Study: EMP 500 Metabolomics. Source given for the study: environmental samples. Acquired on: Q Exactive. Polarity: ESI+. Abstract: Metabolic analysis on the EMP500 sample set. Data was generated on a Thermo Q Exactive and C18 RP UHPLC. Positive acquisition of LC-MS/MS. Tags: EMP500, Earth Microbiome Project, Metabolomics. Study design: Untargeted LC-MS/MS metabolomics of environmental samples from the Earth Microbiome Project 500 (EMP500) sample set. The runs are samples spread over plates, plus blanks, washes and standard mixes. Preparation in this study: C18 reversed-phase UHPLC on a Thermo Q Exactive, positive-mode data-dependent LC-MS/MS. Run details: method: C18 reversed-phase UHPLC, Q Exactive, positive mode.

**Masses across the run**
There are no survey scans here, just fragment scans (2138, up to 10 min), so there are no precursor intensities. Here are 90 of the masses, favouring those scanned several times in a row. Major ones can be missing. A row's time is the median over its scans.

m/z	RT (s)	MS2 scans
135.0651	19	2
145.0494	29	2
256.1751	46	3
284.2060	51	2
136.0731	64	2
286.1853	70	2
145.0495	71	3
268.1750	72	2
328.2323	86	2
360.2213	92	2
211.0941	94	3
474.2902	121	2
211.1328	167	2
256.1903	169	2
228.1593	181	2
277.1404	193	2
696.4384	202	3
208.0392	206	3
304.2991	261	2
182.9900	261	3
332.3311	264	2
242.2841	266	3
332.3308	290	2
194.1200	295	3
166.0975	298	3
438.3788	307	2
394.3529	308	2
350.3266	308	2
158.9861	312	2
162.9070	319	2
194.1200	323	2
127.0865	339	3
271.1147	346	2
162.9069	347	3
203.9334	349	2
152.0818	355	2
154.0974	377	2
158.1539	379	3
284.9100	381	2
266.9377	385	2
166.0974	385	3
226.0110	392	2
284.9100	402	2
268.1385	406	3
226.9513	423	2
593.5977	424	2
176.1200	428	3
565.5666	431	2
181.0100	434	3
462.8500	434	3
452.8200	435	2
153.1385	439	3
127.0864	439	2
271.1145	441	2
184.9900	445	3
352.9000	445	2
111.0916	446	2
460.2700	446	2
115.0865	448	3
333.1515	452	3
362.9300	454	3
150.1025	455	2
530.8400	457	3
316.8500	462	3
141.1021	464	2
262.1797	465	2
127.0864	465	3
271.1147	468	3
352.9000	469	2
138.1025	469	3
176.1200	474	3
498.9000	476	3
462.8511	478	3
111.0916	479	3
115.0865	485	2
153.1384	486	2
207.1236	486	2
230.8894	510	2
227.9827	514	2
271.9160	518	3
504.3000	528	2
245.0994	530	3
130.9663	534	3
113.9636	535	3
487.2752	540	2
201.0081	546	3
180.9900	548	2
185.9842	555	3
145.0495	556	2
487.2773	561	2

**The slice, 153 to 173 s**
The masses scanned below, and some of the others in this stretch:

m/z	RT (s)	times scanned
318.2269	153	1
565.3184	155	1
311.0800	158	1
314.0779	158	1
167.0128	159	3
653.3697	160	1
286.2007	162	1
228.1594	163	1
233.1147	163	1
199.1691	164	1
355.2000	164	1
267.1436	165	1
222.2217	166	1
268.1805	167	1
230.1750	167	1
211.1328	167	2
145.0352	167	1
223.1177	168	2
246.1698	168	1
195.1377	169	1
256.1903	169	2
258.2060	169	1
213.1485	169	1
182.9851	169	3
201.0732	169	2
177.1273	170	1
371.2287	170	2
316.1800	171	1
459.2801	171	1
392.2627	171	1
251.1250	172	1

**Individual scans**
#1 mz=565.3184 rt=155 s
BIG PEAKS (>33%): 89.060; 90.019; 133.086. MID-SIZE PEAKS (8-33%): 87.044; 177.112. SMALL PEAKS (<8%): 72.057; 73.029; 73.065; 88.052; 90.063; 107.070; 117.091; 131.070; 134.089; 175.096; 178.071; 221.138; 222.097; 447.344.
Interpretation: Ion formula probably C25H50NaO12+. Another ion of the same compound would help confirm this.
Assigned peaks:
- 87.044 = C4H7O2+
- 89.060 = C4H9O2+
- 131.070 = C6H11O3+
- 177.112 = C8H17O4+

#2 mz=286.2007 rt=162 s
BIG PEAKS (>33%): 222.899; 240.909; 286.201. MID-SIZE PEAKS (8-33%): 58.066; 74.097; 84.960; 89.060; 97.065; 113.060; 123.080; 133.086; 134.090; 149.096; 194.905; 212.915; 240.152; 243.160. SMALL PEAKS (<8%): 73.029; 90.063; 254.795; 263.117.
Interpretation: Ion formula probably C15H28NO4+. A better scan would help confirm this. Some main peaks are unassigned, so the spectrum may be mixed.

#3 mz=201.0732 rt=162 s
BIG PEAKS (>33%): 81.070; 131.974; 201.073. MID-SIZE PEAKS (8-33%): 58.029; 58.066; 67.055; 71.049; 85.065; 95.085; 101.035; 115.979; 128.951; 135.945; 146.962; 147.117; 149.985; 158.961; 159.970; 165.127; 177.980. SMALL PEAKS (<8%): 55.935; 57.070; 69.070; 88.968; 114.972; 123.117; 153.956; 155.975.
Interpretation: Reads as inorganic or metal-containing ion. A better scan would help confirm this.

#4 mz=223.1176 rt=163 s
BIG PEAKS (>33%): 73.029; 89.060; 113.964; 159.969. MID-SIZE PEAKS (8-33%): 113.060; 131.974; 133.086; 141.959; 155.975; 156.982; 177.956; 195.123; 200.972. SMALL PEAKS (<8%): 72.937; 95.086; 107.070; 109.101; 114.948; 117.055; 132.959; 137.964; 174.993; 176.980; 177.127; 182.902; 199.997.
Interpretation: [M+H]+ of C9H18O6; best candidate, uncertain: 2-[2-[2-(2-hydroxyethoxy)ethoxy]ethoxy]ethyl formate, O=COCCOCCOCCOCCO.

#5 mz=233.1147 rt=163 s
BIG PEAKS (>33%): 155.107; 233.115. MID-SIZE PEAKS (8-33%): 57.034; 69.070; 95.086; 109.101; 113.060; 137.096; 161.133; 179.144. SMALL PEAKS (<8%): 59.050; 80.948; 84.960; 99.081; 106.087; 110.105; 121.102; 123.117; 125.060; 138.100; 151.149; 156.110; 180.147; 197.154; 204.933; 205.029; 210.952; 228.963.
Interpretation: C12H18NaO3+; most likely C12H18O3 as [M+Na]+. No structure assigned.
Assigned peaks:
- 57.034 = C3H5O+
- 59.050 = C3H7O+
- 69.070 = C5H9+
- 95.086 = C7H11+
- 99.081 = C6H11O+
- 109.101 = C8H13+
- 113.060 = C6H9O2+
- 121.102 = C9H13+
- 123.117 = C9H15+
- 125.060 = C7H9O2+
- 137.096 = C9H13O+ loss of C3H5NaO2
- 155.107 = C9H15O2+ loss of C3H3NaO
- 233.115 = C12H18NaO3+ (precursor)

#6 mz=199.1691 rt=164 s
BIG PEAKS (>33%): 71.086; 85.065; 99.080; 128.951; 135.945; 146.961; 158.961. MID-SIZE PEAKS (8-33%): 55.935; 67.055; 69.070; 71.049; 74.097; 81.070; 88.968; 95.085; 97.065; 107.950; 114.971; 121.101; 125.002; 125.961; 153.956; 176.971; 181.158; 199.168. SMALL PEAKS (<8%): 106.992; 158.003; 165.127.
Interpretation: Composition C12H23O2+; not identified further. Some main peaks are unassigned, so the spectrum may be mixed.

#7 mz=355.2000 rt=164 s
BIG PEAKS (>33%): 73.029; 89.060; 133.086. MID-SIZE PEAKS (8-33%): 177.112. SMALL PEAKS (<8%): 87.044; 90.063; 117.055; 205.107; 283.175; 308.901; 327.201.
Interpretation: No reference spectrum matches. No confident formula. Low-mass fragments fit 117.055 C5H9O3+, 89.060 C4H9O2+, 73.029 C3H5O2+.

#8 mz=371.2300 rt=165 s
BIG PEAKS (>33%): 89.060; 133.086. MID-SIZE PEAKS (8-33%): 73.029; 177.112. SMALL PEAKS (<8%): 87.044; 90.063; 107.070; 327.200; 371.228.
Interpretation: [M+H]+ of C16H34O9; probably Octaethylene glycol, OCCOCCOCCOCCOCCOCCOCCOCCO or a near isomer.
Chance of each structure for C16H34O9 [M+H]+:
- Octaethylene glycol, OCCOCCOCCOCCOCCOCCOCCOCCO 46%
- not listed 54%
Assigned peaks:
- 73.029 = C3H5O2+
- 87.044 = C4H7O2+
- 89.060 = C4H9O2+
- 177.112 = C8H17O4+
- 327.200 = C14H31O8+ loss of C2H4O
- 371.228 = C16H35O9+ (precursor)

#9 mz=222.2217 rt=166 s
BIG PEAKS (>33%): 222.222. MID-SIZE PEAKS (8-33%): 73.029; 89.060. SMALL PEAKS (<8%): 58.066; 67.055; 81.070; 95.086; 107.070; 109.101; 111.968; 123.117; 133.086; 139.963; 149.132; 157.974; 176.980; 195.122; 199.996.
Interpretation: Ion formula probably C15H28N+. A better scan would help confirm this.

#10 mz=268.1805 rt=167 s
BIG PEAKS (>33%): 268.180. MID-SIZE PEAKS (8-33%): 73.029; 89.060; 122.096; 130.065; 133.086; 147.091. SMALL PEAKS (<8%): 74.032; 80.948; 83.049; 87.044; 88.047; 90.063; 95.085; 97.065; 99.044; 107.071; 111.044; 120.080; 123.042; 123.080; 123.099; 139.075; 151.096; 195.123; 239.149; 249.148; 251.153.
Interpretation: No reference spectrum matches. No confident formula. Low-mass fragments fit 147.091 C9H11N2+, 130.065 C9H8N+, 122.096 C8H12N+, 89.060 C4H9O2+.

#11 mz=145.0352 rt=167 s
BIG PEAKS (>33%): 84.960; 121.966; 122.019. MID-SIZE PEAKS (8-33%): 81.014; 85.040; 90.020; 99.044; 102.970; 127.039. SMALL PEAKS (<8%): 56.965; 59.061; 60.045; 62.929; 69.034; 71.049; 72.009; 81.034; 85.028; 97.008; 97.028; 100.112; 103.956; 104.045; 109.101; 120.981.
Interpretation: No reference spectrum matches. No confident formula. Low-mass fragments fit 99.044 C5H7O2+, 97.028 C5H5O2+, 85.028 C4H5O2+.

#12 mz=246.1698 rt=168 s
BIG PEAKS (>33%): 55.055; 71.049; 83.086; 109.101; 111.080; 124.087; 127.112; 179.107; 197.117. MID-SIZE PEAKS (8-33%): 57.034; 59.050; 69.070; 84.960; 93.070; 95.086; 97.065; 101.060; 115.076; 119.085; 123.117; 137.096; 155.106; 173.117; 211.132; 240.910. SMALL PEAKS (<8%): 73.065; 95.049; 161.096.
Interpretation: C12H24NO4+; most likely C12H20O4 as [M+NH4]+. No structure assigned.
Assigned peaks:
- 55.055 = C4H7+
- 57.034 = C3H5O+
- 59.050 = C3H7O+
- 69.070 = C5H9+
- 71.049 = C4H7O+
- 73.065 = C4H9O+
- 83.086 = C6H11+
- 93.070 = C7H9+
- 95.049 = C6H7O+
- 95.086 = C7H11+
- 97.065 = C6H9O+
- 101.060 = C5H9O2+
- 109.101 = C8H13+
- 111.080 = C7H11O+
- 115.076 = C6H11O2+
- 119.085 = C9H11+
- 123.117 = C9H15+
- 127.112 = C8H15O+
- 137.096 = C9H13O+
- 155.106 = C9H15O2+ loss of C3H9NO2
- 161.096 = C11H13O+
- 173.117 = C9H17O3+ loss of C3H7NO
- 179.107 = C11H15O2+
- 197.117 = C11H17O3+
- 211.132 = C12H19O3+ loss of H2O + NH3

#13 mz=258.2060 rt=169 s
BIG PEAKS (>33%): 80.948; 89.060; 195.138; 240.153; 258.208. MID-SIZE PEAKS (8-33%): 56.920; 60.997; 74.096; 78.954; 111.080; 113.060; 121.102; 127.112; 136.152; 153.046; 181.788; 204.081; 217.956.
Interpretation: Composition C14H28NO3+; not identified further. A better scan would help confirm this.

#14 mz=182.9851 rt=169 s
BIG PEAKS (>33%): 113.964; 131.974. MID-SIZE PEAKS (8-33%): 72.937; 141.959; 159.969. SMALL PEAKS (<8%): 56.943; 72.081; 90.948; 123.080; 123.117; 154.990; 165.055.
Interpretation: Reads as inorganic or metal-containing ion.

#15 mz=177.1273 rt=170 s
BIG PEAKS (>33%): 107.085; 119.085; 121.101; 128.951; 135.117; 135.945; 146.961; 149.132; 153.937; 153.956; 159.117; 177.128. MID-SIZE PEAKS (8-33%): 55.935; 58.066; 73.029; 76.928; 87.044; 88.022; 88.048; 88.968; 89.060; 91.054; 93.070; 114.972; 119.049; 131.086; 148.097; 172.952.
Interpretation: Ion formula probably C12H17O+.

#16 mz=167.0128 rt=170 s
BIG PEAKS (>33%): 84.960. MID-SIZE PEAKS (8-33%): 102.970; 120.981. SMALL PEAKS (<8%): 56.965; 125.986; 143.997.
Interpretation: Reads as inorganic or metal-containing ion.

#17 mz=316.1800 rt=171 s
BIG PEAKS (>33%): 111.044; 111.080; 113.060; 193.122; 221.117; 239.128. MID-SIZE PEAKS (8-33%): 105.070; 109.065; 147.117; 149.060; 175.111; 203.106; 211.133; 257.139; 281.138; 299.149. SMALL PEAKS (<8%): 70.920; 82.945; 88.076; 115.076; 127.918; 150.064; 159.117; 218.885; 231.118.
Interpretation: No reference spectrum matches. No confident formula. Low-mass fragments fit 147.117 C11H15+, 115.076 C6H11O2+, 113.060 C6H9O2+, 111.080 C7H11O+, 111.044 C6H7O2+, 109.065 C7H9O+, 105.070 C8H9+.

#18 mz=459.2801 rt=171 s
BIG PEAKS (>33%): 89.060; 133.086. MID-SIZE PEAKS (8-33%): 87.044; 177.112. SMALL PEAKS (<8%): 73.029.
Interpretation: [M+H]+ of C20H42O11; best candidate, uncertain: decaethylene glycol, OCCOCCOCCOCCOCCOCCOCCOCCOCCOCCO.
Chance of each structure for C20H42O11 [M+H]+:
- decaethylene glycol, OCCOCCOCCOCCOCCOCCOCCOCCOCCOCCO 67%
- not listed 33%
Assigned peaks:
- 73.029 = C3H5O2+
- 87.044 = C4H7O2+
- 89.060 = C4H9O2+
- 177.112 = C8H17O4+

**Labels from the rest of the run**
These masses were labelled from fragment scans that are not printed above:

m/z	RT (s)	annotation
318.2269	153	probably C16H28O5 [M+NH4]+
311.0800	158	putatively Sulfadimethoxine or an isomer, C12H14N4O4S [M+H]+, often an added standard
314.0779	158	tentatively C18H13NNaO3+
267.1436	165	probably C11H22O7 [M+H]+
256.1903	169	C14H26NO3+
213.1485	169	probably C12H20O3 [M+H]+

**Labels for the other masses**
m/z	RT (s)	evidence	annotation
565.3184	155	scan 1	tentatively C25H50NaO12+
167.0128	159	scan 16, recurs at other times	probably an inorganic or metal-containing ion (perhaps background, or a peak's tail)
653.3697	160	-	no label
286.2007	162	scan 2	tentatively C15H28NO4+ (the spectrum may be mixed)
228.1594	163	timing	probably [M+NH4]+ of the molecule that gives 233.1147 (C12H18O3)
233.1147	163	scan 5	probably C12H18O3 [M+Na]+
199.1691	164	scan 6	probably C12H23O2+ (the spectrum may be mixed)
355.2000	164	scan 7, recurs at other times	no label (perhaps background, or a peak's tail)
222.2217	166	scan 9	tentatively C15H28N+
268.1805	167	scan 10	no label
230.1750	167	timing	probably [M+NH4]+ of the molecule that gives 213.1485 (C12H20O3)
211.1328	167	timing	probably [M+H]+ of the molecule that gives 233.1147 (C12H18O3)
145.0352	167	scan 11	no label
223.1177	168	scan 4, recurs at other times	tentatively 2-[2-[2-(2-hydroxyethoxy)ethoxy]ethoxy]ethyl formate, C9H18O6 [M+H]+, usually a lab contaminant (perhaps background, or a peak's tail)
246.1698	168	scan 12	probably C12H20O4 [M+NH4]+
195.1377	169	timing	probably [M+H-H2O]+ of the molecule that gives 213.1485 (C12H20O3)
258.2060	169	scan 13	probably C14H28NO3+
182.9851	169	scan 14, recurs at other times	probably an inorganic or metal-containing ion (perhaps background, or a peak's tail)
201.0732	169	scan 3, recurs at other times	probably an inorganic or metal-containing ion (perhaps background, or a peak's tail)
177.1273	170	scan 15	tentatively C12H17O+
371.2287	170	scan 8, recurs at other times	likely Octaethylene glycol or an isomer, C16H34O9 [M+H]+, usually a lab contaminant (perhaps background, or a peak's tail)
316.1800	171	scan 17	no label
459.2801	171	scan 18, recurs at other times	tentatively decaethylene glycol, C20H42O11 [M+H]+, usually a lab contaminant (perhaps background, or a peak's tail)
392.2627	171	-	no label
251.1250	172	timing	probably [M+Na]+ of the molecule that gives 246.1698 (C12H20O4)

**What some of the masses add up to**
- At 163 s, 3 masses probably come from one molecule, C12H18O3: 233.1147 [M+Na]+, 211.1328 [M+H]+ and 228.1594 [M+NH4]+.
- At 168 s, 2 masses probably come from one molecule, C12H20O4: 246.1698 [M+NH4]+ and 251.1250 [M+Na]+.
- At 169 s, 3 masses probably come from one molecule, C12H20O3: 213.1485 [M+H]+, 230.1750 [M+NH4]+ and 195.1377 [M+H-H2O]+.